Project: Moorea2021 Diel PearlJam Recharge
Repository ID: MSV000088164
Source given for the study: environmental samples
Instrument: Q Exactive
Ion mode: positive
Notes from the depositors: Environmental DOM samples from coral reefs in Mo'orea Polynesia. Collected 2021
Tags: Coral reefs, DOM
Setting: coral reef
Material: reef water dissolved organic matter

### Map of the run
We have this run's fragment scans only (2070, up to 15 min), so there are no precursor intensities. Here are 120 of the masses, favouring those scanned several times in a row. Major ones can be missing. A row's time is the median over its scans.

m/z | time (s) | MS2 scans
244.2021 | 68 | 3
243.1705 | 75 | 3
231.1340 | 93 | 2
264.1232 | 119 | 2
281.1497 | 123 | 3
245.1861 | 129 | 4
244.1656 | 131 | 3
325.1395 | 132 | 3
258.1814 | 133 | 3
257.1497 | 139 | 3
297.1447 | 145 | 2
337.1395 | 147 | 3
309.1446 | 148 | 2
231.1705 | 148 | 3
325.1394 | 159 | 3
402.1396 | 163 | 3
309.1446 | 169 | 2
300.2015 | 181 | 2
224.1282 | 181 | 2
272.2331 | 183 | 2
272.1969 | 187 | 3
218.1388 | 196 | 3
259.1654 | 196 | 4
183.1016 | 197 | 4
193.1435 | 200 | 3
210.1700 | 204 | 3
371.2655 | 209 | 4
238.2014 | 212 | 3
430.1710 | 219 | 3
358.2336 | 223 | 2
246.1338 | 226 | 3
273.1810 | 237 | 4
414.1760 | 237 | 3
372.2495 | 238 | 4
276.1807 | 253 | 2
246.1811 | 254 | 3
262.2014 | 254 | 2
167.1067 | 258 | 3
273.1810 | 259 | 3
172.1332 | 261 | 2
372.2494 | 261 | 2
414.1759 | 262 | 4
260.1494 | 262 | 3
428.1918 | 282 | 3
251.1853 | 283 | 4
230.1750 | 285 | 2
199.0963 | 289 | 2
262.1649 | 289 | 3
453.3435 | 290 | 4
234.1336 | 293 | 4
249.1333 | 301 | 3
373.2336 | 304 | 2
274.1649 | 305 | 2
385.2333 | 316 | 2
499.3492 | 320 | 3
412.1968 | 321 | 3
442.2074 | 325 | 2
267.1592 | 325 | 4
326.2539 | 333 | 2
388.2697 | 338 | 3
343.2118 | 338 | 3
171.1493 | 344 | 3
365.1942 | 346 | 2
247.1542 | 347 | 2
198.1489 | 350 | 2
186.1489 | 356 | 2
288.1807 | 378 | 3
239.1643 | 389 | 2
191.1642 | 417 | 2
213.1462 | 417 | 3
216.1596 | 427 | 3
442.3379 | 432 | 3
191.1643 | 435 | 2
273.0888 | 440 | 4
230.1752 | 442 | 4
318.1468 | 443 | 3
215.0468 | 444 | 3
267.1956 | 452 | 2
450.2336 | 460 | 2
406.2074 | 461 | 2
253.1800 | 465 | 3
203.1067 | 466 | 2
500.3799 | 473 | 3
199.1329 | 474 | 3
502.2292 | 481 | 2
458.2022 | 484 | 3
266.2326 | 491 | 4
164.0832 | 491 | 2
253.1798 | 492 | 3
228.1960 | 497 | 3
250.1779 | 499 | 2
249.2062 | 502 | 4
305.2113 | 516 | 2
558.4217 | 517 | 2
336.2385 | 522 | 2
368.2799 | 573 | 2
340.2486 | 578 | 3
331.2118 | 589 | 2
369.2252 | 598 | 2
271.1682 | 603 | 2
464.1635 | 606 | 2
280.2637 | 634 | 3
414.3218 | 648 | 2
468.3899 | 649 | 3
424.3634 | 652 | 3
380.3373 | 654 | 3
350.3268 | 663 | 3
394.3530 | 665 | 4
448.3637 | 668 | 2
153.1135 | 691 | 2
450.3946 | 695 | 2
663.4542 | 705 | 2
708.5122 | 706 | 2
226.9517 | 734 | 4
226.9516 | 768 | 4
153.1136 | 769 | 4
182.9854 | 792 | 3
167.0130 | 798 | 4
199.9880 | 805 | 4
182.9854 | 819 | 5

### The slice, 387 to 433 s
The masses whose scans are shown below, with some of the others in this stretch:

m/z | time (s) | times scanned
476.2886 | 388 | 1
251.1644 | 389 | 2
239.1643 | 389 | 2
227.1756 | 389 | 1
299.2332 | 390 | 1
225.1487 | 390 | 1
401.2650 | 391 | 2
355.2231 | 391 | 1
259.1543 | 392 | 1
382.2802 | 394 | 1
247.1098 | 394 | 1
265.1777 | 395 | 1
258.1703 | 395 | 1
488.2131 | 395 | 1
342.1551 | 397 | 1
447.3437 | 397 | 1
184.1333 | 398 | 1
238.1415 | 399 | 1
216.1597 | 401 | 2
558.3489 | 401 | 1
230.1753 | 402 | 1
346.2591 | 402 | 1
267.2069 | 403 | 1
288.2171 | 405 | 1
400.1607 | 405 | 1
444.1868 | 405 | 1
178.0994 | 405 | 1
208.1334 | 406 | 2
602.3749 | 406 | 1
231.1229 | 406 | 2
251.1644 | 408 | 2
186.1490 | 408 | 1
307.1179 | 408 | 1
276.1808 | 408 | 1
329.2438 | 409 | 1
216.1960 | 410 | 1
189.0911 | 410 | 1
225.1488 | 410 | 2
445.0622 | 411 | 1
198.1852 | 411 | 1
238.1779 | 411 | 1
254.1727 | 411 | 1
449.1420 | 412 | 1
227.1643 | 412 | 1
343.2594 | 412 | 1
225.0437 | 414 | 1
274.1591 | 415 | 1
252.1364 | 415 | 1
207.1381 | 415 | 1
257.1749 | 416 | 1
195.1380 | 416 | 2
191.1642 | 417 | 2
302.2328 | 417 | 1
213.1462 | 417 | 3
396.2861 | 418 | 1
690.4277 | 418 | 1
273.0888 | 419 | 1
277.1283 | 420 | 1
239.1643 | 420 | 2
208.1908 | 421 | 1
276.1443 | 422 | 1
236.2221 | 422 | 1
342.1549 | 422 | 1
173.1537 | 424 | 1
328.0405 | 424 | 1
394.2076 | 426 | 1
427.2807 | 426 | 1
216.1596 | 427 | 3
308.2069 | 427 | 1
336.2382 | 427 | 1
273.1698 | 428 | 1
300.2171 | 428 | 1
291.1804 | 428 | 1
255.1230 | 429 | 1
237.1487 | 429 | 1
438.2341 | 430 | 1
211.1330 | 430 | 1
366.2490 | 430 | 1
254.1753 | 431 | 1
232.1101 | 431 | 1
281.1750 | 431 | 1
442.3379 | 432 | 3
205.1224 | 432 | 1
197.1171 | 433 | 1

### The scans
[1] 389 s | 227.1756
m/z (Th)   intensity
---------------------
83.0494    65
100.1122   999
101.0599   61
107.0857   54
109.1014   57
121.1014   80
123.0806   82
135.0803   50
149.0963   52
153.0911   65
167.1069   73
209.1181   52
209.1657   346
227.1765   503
The ion is C12H23N2O2+. This scan alone may not settle the call.
Fragment ions: 83.0494: C5H7O+ | 100.1122: C6H14N+ | 101.0599: C5H9O2+ | 107.0857: C8H11+ | 109.1014: C8H13+ | 121.1014: C9H13+ | 123.0806: C8H11O+ | 135.0803: C9H11O+ | 149.0963: C10H13O+ | 153.0911: C9H13O2+ | 167.1069: C10H15O2+ | 209.1657: C12H21N2O+ | 227.1765: C12H23N2O2+ precursor

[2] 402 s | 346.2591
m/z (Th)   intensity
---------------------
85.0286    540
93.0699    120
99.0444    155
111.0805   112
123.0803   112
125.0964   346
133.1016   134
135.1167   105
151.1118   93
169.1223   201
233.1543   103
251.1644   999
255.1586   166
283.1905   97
Likely formula C18H32O5 ([M+NH4]+, ion C18H36NO5+).
Fragment ions: 85.0286: C4H5O2+ | 93.0699: C7H9+ | 99.0444: C5H7O2+ | 111.0805: C7H11O+ | 123.0803: C8H11O+ | 125.0964: C8H13O+ | 133.1016: C10H13+ | 135.1167: C10H15+ | 151.1118: C10H15O+ | 169.1223: C10H17O2+ | 233.1543: C15H21O2+ | 251.1644: C15H23O3+ | 283.1905: C16H27O4+

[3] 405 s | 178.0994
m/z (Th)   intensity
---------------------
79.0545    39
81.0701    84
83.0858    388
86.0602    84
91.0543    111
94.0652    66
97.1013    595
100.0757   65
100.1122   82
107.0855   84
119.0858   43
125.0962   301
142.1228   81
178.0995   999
Tentatively 8-chlorooctanamide, NC(=O)CCCCCCCCl (C8H16ClNO, [M+H]+). Likely class: Fatty Acyls.
Ranked candidates for C8H16ClNO [M+H]+: 63% 8-chlorooctanamide, NC(=O)CCCCCCCCl | 37% something else
Fragment ions: 79.0545: C6H7+ | 81.0701: C6H9+ | 83.0858: C6H11+ | 86.0602: C4H8NO+ | 97.1013: C7H13+ | 100.0757: C5H10NO+ | 100.1122: C6H14N+ | 142.1228: C8H16NO+ | 178.0995: C8H17ClNO+ precursor

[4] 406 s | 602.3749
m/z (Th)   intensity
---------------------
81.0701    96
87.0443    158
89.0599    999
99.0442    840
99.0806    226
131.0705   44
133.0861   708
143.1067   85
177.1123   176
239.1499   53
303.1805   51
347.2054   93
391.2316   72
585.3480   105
Likely formula C27H52O13 ([M+NH4]+, ion C27H56NO13+).
Fragment ions: 81.0701: C6H9+ | 87.0443: C4H7O2+ | 89.0599: C4H9O2+ | 99.0442: C5H7O2+ | 99.0806: C6H11O+ | 131.0705: C6H11O3+ | 133.0861: C6H13O3+ | 143.1067: C8H15O2+ | 177.1123: C8H17O4+ | 239.1499: C10H23O6+ | 303.1805: C15H27O6+ | 585.3480: C27H53O13+

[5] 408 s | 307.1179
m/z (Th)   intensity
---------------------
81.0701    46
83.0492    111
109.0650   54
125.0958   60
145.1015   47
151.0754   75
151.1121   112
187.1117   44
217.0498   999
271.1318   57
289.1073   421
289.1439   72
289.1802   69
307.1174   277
The ion is C16H19O6+. This scan alone may not settle the call.
Fragment ions: 81.0701: C6H9+ | 83.0492: C5H7O+ | 109.0650: C7H9O+ | 125.0958: C8H13O+ | 145.1015: C11H13+ | 151.0754: C9H11O2+ | 151.1121: C10H15O+ | 187.1117: C13H15O+ | 217.0498: C12H9O4+ | 289.1073: C16H17O5+ | 307.1174: C16H19O6+ precursor

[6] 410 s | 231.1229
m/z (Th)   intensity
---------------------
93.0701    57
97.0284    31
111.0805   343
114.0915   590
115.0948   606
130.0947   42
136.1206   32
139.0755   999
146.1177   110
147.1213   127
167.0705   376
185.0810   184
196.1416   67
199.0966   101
Likely formula C11H18O5 ([M+H]+, ion C11H19O5+).
Fragment ions: 93.0701: C7H9+ | 111.0805: C7H11O+ | 139.0755: C8H11O2+ | 167.0705: C9H11O3+ | 185.0810: C9H13O4+ | 199.0966: C10H15O4+

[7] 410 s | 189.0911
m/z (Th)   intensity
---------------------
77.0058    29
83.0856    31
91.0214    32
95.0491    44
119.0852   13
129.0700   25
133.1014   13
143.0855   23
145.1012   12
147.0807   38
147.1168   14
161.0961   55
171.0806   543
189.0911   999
The ion is C12H13O2+.
Fragment ions: 95.0491: C6H7O+ | 129.0700: C10H9+ | 143.0855: C11H11+ | 147.0807: C10H11O+ | 161.0961: C11H13O+ | 171.0806: C12H11O+ | 189.0911: C12H13O2+ precursor

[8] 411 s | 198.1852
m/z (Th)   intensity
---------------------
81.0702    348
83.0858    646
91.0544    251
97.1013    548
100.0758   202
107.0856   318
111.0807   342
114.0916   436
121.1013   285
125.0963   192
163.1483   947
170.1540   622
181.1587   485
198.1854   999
The ion is C12H24NO+.
Fragment ions: 81.0702: C6H9+ | 83.0858: C6H11+ | 91.0544: C7H7+ | 97.1013: C7H13+ | 100.0758: C5H10NO+ | 107.0856: C8H11+ | 111.0807: C7H11O+ | 114.0916: C6H12NO+ | 121.1013: C9H13+ | 125.0963: C8H13O+ | 163.1483: C12H19+ | 170.1540: C10H20NO+ | 181.1587: C12H21O+ | 198.1854: C12H24NO+ precursor

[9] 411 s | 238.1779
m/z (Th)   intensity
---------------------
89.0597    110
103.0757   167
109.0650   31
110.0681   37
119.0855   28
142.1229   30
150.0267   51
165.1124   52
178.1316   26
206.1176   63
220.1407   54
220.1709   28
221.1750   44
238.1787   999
Likely formula C12H25NO2 ([M+Na]+, ion C12H25NNaO2+). This ion alone may not settle the call.
Fragment ions: 103.0757: C5H11O2+ | 109.0650: C7H9O+ | 119.0855: C9H11+ | 142.1229: C8H16NO+ | 238.1787: C12H25NNaO2+ precursor

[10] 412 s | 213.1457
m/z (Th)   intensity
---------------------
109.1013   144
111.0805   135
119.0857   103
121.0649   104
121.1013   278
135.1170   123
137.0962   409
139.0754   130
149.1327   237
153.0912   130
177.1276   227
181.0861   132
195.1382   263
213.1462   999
Small ions: 153.0912 C9H13O2+, 139.0754 C8H11O2+, 137.0962 C9H13O+.

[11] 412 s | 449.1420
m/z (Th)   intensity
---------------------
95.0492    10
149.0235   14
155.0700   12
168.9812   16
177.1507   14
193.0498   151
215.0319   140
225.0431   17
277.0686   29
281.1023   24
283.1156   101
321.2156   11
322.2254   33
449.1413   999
Likely formula C20H26O10 ([M+Na]+, ion C20H26NaO10+).
Ranked candidates for C20H26O10 [M+Na]+: 12% O=C(O)CCCCC(=O)OCCOCCOCCOC(=O)c1ccc(C(=O)O)cc1 (in silico) | 88% something else
Fragment ions: 95.0492: C6H7O+ | 149.0235: C8H5O3+ | 155.0700: C8H11O3+ | 193.0498: C10H9O4+ | 215.0319: C10H8NaO4+ | 277.0686: C12H14NaO6+ | 281.1023: C14H17O6+ | 283.1156: C12H20NaO6+ | 449.1413: C20H26NaO10+ precursor

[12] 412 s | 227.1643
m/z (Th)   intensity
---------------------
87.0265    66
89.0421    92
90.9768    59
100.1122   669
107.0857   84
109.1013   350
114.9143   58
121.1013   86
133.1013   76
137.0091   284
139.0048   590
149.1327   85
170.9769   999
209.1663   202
Tentative composition C13H23O3+. This scan alone may not settle the call. Some main peaks are unassigned, so the spectrum may be mixed.

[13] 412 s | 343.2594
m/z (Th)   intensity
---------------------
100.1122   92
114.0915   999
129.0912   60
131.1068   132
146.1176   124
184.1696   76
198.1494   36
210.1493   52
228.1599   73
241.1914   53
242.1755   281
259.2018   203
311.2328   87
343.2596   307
Likely formula C18H34N2O4 ([M+H]+, ion C18H35N2O4+). Likely class: Fatty Acyls.
Fragment ions: 100.1122: C6H14N+ | 114.0915: C6H12NO+ | 129.0912: C7H13O2+ | 131.1068: C7H15O2+ | 146.1176: C7H16NO2+ | 184.1696: C11H22NO+ | 210.1493: C12H20NO2+ | 228.1599: C12H22NO3+ | 241.1914: C13H25N2O2+ | 242.1755: C13H24NO3+ | 259.2018: C13H27N2O3+ | 311.2328: C17H31N2O3+ | 343.2596: C18H35N2O4+ precursor

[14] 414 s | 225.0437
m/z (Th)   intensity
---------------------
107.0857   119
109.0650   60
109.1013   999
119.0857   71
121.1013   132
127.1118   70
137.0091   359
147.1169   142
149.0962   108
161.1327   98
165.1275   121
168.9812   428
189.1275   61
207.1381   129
Neutral losses: C4H8 to 168.9812. Small ions: 109.0650 C7H9O+.

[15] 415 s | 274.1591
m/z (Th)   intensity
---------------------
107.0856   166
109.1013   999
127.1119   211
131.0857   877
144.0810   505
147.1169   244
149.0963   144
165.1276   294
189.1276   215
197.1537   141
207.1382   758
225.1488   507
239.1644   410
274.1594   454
Likely formula C20H19N ([M+H]+, ion C20H20N+).

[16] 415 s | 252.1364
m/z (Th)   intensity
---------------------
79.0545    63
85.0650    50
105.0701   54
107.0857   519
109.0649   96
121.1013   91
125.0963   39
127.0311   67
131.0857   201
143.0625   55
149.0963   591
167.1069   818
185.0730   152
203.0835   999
Tentative composition C11H23ClNO3+.
Fragment ions: 79.0545: C6H7+ | 85.0650: C5H9O+ | 105.0701: C8H9+ | 107.0857: C8H11+ | 109.0649: C7H9O+ | 121.1013: C9H13+ | 127.0311: C7H8Cl+ | 131.0857: C10H11+ | 143.0625: C8H12Cl+ | 185.0730: C10H14ClO+ | 203.0835: C10H16ClO2+

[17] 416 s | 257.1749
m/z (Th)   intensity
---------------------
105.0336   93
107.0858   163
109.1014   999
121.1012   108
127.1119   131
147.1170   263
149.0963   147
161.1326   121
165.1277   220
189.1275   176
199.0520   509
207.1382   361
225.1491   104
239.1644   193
Likely formula C14H24O4 ([M+H]+, ion C14H25O4+).
Fragment ions: 105.0336: C7H5O+ | 107.0858: C8H11+ | 109.1014: C8H13+ | 121.1012: C9H13+ | 127.1119: C8H15O+ | 147.1170: C11H15+ | 161.1326: C12H17+ | 165.1277: C11H17O+ | 189.1275: C13H17O+ | 207.1382: C13H19O2+ | 225.1491: C13H21O3+ | 239.1644: C14H23O3+

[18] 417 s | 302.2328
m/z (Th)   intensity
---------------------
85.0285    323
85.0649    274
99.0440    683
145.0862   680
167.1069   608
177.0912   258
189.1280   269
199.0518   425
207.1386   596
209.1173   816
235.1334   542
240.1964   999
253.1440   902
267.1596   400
Tentative composition C16H32NO4+. This scan alone may not settle the call.
Fragment ions: 85.0285: C4H5O2+ | 85.0649: C5H9O+ | 99.0440: C5H7O2+ | 145.0862: C7H13O3+ | 189.1280: C13H17O+ | 207.1386: C13H19O2+ | 240.1964: C14H26NO2+

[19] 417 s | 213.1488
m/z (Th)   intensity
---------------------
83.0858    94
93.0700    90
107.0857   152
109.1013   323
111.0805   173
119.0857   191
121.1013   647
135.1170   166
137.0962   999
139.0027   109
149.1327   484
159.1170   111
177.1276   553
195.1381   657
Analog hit: Loliolide | CC1(C)CC(O)CC2(C)OC(=O)C=C12 | [M+H]+ | delta +16.0313 | +CH4. (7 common, 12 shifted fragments) So [M+H]+ of C12H20O3. The formula is firmer than the structure.
Fragment ions: 93.0700: C7H9+ | 107.0857: C8H11+ | 109.1013: C8H13+ | 111.0805: C7H11O+ | 119.0857: C9H11+ | 121.1013: C9H13+ | 135.1170: C10H15+ | 137.0962: C9H13O+ | 149.1327: C11H17+ | 159.1170: C12H15+ | 177.1276: C12H17O+ | 195.1381: C12H19O2+

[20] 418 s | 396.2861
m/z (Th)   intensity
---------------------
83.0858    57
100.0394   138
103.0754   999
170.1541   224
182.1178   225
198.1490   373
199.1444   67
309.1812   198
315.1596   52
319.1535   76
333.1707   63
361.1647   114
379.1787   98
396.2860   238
Formula candidates: C21H38N3O4+ 0.57. If right, neutral C21H37N3O4, [M+H]+. Assuming C21H38N3O4+: fragment formulas: 309.1812 C16H25N2O4+, 199.1444 C10H19N2O2+, 198.1490 C11H20NO2+, 182.1178 C10H16NO2+, 170.1541 C10H20NO+, 103.0754 C5H11O2+, 100.0394 C4H6NO2+, 83.0858 C6H11+.

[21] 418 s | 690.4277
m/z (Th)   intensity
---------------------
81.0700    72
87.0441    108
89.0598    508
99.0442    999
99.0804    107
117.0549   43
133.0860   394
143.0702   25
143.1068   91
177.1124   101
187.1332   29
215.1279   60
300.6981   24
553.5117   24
Likely formula C31H60O15 ([M+NH4]+, ion C31H64NO15+).
Ranked candidates for C31H60O15 [M+NH4]+: 19% C#CCOCCOCCOCCOCCOCCOCCOCCOCCOCCOCCOCCOCCOCCOCCO | 6% C=CC(=O)OCCOCCOCCOCCOCCOCCOCCOCCOCCOCCOCCOCCOCCOCC | 75% something else
Fragment ions: 81.0700: C6H9+ | 87.0441: C4H7O2+ | 89.0598: C4H9O2+ | 99.0442: C5H7O2+ | 99.0804: C6H11O+ | 117.0549: C5H9O3+ | 133.0860: C6H13O3+ | 143.1068: C8H15O2+ | 177.1124: C8H17O4+ | 215.1279: C11H19O4+

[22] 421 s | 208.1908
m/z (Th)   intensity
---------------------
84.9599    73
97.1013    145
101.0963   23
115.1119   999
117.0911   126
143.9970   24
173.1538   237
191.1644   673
Likely formula C10H22O3 ([M+NH4]+, ion C10H26NO3+). Likely class: Organooxygen compounds.
Ranked candidates for C10H22O3 [M+NH4]+: 14% 1-(1-butoxypropan-2-yloxy)propan-2-ol, CCCCOCC(C)OCC(C)O | 86% something else
Fragment ions: 97.1013: C7H13+ | 115.1119: C7H15O+ | 173.1538: C10H21O2+ | 191.1644: C10H23O3+

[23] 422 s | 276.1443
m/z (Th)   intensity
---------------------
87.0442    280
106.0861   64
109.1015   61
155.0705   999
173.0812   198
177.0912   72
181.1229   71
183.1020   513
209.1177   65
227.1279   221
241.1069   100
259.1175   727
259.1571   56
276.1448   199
The ion is C12H22NO6+.
Fragment ions: 87.0442: C4H7O2+ | 109.1015: C8H13+ | 155.0705: C8H11O3+ | 173.0812: C8H13O4+ | 177.0912: C11H13O2+ | 181.1229: C11H17O2+ | 183.1020: C10H15O3+ | 241.1069: C12H17O5+ | 259.1175: C12H19O6+ | 276.1448: C12H22NO6+ precursor

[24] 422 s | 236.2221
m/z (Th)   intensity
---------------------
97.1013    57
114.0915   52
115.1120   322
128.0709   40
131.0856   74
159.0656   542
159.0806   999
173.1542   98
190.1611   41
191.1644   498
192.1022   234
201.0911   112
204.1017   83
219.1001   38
Neutral losses: C2H7N to 191.1644.

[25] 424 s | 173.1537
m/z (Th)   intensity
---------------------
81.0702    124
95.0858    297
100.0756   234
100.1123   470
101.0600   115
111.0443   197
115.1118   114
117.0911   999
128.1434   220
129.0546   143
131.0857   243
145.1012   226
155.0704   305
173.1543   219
Likely formula C10H20O2 ([M+H]+, ion C10H21O2+).

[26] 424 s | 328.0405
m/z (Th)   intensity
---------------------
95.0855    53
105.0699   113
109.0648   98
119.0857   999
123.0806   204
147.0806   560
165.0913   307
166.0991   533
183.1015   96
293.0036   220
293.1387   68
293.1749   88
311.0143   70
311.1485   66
Formula candidates: C14H15ClNO4S+ 0.39. Neutral losses: H2O + NH3 to 293.0036. Small ions: 123.0806 C8H11O+, 119.0857 C9H11+, 109.0648 C7H9O+, 105.0699 C8H9+, 95.0855 C7H11+.

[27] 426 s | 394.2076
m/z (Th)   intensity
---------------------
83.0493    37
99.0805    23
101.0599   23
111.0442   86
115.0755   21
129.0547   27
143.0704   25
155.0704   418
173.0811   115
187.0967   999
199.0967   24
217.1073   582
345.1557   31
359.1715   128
Likely formula C17H28O9 ([M+NH4]+, ion C17H32NO9+).
Ranked candidates for C17H28O9 [M+NH4]+: 14% COC(=O)CCCCC(=O)OCCOCCOC(=O)CCCCC(=O)O (in silico) | 86% something else
Fragment ions: 111.0442: C6H7O2+ | 155.0704: C8H11O3+ | 173.0811: C8H13O4+ | 187.0967: C9H15O4+ | 217.1073: C10H17O5+ | 359.1715: C17H27O8+

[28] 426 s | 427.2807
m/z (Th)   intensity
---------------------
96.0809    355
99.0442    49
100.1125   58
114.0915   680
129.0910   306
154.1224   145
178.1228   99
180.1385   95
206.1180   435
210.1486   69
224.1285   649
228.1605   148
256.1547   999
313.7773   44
Likely formula C22H38N2O6 ([M+H]+, ion C22H39N2O6+).
Fragment ions: 96.0809: C6H10N+ | 99.0442: C5H7O2+ | 100.1125: C6H14N+ | 114.0915: C6H12NO+ | 129.0910: C7H13O2+ | 154.1224: C9H16NO+ | 178.1228: C11H16NO+ | 180.1385: C11H18NO+ | 206.1180: C12H16NO2+ | 210.1486: C12H20NO2+ | 224.1285: C12H18NO3+ | 228.1605: C12H22NO3+ | 256.1547: C13H22NO4+

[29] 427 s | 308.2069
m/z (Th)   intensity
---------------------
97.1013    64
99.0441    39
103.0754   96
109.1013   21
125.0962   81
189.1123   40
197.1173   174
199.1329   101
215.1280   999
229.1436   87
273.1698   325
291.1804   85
Likely formula C14H26O6 ([M+NH4]+, ion C14H30NO6+). Likely class: Hydroxy acids and derivatives.
Ranked candidates for C14H26O6 [M+NH4]+: 13% COCCOCCOC(=O)CCCCCCCC(=O)O (in silico) | 87% something else
Fragment ions: 97.1013: C7H13+ | 103.0754: C5H11O2+ | 125.0962: C8H13O+ | 189.1123: C9H17O4+ | 197.1173: C11H17O3+ | 199.1329: C11H19O3+ | 215.1280: C11H19O4+ | 229.1436: C12H21O4+ | 273.1698: C14H25O5+ | 291.1804: C14H27O6+

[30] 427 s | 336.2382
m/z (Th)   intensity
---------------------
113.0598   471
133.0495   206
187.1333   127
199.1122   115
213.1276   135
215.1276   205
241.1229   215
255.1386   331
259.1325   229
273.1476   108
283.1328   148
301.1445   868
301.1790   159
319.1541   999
Tentative composition C16H34NO6+. This scan alone may not settle the call. Some main peaks are unassigned, so the spectrum may be mixed.

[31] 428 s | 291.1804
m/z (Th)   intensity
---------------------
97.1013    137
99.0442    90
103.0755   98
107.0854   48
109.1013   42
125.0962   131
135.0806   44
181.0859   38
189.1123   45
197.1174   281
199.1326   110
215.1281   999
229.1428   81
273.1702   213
Appears at about the same time as scan 29, and together they fit one molecule, C14H26O6, as [M+NH4]+ there and [M+H]+ here. That would make the ion C14H27O6+.
Ranked candidates for C14H26O6 [M+H]+: 10% O=C(CCCCCCCC(=O)OCCCO)OCCO (in silico) | 5% COCCOCCOC(=O)CCCCCCCC(=O)O (in silico) | 85% something else
Fragment ions: 97.1013: C7H13+ | 99.0442: C5H7O2+ | 103.0755: C5H11O2+ | 107.0854: C8H11+ | 109.1013: C8H13+ | 125.0962: C8H13O+ | 135.0806: C9H11O+ | 189.1123: C9H17O4+ | 197.1174: C11H17O3+ | 199.1326: C11H19O3+ | 215.1281: C11H19O4+ | 229.1428: C12H21O4+ | 273.1702: C14H25O5+

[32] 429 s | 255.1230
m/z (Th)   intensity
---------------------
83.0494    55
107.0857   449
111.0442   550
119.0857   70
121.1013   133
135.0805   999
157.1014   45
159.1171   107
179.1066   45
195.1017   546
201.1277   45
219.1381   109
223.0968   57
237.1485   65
Likely formula C13H18O5 ([M+H]+, ion C13H19O5+).
Fragment ions: 83.0494: C5H7O+ | 107.0857: C8H11+ | 111.0442: C6H7O2+ | 119.0857: C9H11+ | 121.1013: C9H13+ | 135.0805: C9H11O+ | 157.1014: C12H13+ | 159.1171: C12H15+ | 179.1066: C11H15O2+ | 195.1017: C11H15O3+ | 223.0968: C12H15O4+

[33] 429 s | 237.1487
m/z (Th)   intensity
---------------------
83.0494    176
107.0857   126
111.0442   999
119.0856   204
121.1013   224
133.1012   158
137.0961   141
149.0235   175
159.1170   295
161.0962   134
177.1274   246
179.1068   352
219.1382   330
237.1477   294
The ion is C14H21O3+.
Fragment ions: 83.0494: C5H7O+ | 107.0857: C8H11+ | 111.0442: C6H7O2+ | 119.0856: C9H11+ | 121.1013: C9H13+ | 133.1012: C10H13+ | 137.0961: C9H13O+ | 159.1170: C12H15+ | 161.0962: C11H13O+ | 177.1274: C12H17O+ | 179.1068: C11H15O2+ | 219.1382: C14H19O2+ | 237.1477: C14H21O3+ precursor

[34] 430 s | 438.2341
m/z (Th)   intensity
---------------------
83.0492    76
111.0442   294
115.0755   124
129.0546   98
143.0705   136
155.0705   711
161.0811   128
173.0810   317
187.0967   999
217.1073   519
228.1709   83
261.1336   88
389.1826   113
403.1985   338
Likely formula C19H32O10 ([M+NH4]+, ion C19H36NO10+). Likely class: Carboxylic acids and derivatives.
Fragment ions: 83.0492: C5H7O+ | 111.0442: C6H7O2+ | 115.0755: C6H11O2+ | 129.0546: C6H9O3+ | 143.0705: C7H11O3+ | 155.0705: C8H11O3+ | 161.0811: C7H13O4+ | 173.0810: C8H13O4+ | 187.0967: C9H15O4+ | 217.1073: C10H17O5+ | 261.1336: C12H21O6+

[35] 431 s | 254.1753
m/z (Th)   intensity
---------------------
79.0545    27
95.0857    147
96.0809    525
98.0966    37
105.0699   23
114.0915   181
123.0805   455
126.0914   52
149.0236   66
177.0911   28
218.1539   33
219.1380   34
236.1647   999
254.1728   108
The ion is C14H24NO3+.
Fragment ions: 95.0857: C7H11+ | 96.0809: C6H10N+ | 114.0915: C6H12NO+ | 123.0805: C8H11O+ | 126.0914: C7H12NO+ | 236.1647: C14H22NO2+ | 254.1728: C14H24NO3+ precursor

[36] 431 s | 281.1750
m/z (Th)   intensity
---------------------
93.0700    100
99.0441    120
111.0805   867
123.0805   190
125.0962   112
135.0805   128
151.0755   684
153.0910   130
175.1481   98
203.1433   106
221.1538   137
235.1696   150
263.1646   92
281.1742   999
The ion is C16H25O4+.
Fragment ions: 93.0700: C7H9+ | 99.0441: C5H7O2+ | 111.0805: C7H11O+ | 123.0805: C8H11O+ | 125.0962: C8H13O+ | 135.0805: C9H11O+ | 151.0755: C9H11O2+ | 153.0910: C9H13O2+ | 175.1481: C13H19+ | 203.1433: C14H19O+ | 221.1538: C14H21O2+ | 235.1696: C15H23O2+ | 263.1646: C16H23O3+ | 281.1742: C16H25O4+ precursor

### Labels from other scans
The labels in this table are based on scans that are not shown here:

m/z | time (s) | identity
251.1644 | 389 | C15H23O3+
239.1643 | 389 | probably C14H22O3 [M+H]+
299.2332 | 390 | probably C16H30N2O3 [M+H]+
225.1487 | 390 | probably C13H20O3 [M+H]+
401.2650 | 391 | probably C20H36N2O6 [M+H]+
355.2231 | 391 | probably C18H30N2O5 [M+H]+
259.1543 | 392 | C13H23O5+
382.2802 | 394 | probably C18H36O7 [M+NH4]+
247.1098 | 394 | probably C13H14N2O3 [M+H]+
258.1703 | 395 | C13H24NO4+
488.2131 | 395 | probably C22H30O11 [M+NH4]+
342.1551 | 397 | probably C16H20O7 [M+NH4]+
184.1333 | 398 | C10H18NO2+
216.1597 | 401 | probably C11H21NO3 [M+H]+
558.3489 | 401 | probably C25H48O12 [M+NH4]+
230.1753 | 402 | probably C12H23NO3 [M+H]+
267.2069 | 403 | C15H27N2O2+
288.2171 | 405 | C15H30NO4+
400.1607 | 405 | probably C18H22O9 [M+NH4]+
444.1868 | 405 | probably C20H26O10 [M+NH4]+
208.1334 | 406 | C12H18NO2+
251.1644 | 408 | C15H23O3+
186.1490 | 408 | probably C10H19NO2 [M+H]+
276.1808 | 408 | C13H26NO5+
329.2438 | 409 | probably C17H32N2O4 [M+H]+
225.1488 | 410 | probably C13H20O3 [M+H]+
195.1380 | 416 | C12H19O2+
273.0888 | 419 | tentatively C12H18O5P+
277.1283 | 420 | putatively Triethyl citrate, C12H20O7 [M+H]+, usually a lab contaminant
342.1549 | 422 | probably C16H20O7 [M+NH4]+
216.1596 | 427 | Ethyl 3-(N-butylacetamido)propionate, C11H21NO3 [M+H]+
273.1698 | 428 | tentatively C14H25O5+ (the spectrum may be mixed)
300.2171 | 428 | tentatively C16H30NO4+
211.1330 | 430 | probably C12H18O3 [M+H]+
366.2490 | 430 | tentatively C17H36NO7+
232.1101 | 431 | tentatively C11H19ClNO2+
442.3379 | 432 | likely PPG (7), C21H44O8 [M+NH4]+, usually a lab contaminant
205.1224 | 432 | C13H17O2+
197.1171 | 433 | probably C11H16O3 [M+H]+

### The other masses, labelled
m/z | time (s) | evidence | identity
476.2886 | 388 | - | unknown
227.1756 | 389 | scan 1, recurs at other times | probably C12H23N2O2+ (perhaps background, or a peak's tail)
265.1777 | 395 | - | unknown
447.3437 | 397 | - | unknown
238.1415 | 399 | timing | probably [M+Na]+ of the molecule that gives 216.1597 (C11H21NO3)
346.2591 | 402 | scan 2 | probably C18H32O5 [M+NH4]+
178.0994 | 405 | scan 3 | tentatively 8-chlorooctanamide, C8H16ClNO [M+H]+
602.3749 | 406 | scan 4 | probably C27H52O13 [M+NH4]+
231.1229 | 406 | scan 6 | probably C11H18O5 [M+H]+
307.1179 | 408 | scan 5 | probably C16H19O6+
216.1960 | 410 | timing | probably [M+H]+ of the molecule that gives 238.1779 (C12H25NO2)
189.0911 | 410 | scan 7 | C12H13O2+
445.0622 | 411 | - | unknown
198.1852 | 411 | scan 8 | C12H24NO+
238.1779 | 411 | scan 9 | probably C12H25NO2 [M+Na]+
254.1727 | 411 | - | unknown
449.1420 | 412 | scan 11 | probably C20H26O10 [M+Na]+
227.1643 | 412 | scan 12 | tentatively C13H23O3+ (the spectrum may be mixed)
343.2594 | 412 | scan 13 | probably C18H34N2O4 [M+H]+
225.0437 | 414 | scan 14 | unknown
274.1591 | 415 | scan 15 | probably C20H19N [M+H]+
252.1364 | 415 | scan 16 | tentatively C11H23ClNO3+
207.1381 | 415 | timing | probably [M+H-H2O]+ of the molecule that gives 225.1488 (C13H20O3)
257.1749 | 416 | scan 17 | probably C14H24O4 [M+H]+
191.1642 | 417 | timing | probably [M+H]+ of the molecule that gives 208.1908 (C10H22O3)
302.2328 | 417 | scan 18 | tentatively C16H32NO4+
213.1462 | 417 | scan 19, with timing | probably C12H20O3 [M+H]+, though it may just be [M+Na]+ of the molecule that gives 208.1908 (C10H22O3)
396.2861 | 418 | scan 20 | unknown
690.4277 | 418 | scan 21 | probably C31H60O15 [M+NH4]+
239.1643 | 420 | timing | probably [M+H-H2O]+ of the molecule that gives 257.1749 (C14H24O4)
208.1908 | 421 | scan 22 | probably C10H22O3 [M+NH4]+
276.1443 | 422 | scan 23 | C12H22NO6+
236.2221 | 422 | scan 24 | unknown
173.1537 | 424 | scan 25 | probably C10H20O2 [M+H]+
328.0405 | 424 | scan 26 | unknown
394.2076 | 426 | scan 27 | probably C17H28O9 [M+NH4]+
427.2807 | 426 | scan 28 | probably C22H38N2O6 [M+H]+
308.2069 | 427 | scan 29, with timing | probably [M+NH4]+ of the molecule that gives 291.1804 (C14H26O6)
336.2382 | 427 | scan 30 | tentatively C16H34NO6+ (the spectrum may be mixed)
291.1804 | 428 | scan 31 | probably C14H26O6 [M+H]+
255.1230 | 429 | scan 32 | probably C13H18O5 [M+H]+
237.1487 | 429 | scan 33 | C14H21O3+
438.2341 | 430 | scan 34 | probably C19H32O10 [M+NH4]+
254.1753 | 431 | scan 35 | C14H24NO3+
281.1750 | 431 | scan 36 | C16H25O4+

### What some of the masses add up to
- At 401 s, 2 masses probably come from one molecule, C11H21NO3: 216.1597 [M+H]+ and 238.1415 [M+Na]+.
- At 410 s, 2 masses probably come from one molecule, C13H20O3: 225.1488 [M+H]+ and 207.1381 [M+H-H2O]+.
- At 411 s, 2 masses probably come from one molecule, C12H25NO2: 238.1779 [M+Na]+ and 216.1960 [M+H]+.
- At 416 s, 2 masses probably come from one molecule, C14H24O4: 257.1749 [M+H]+ and 239.1643 [M+H-H2O]+.
- At 421 s, 2 masses probably come from one molecule, C10H22O3: 208.1908 [M+NH4]+ and 191.1642 [M+H]+.
- At 428 s, 2 masses probably come from one molecule, C14H26O6: 291.1804 [M+H]+ and 308.2069 [M+NH4]+.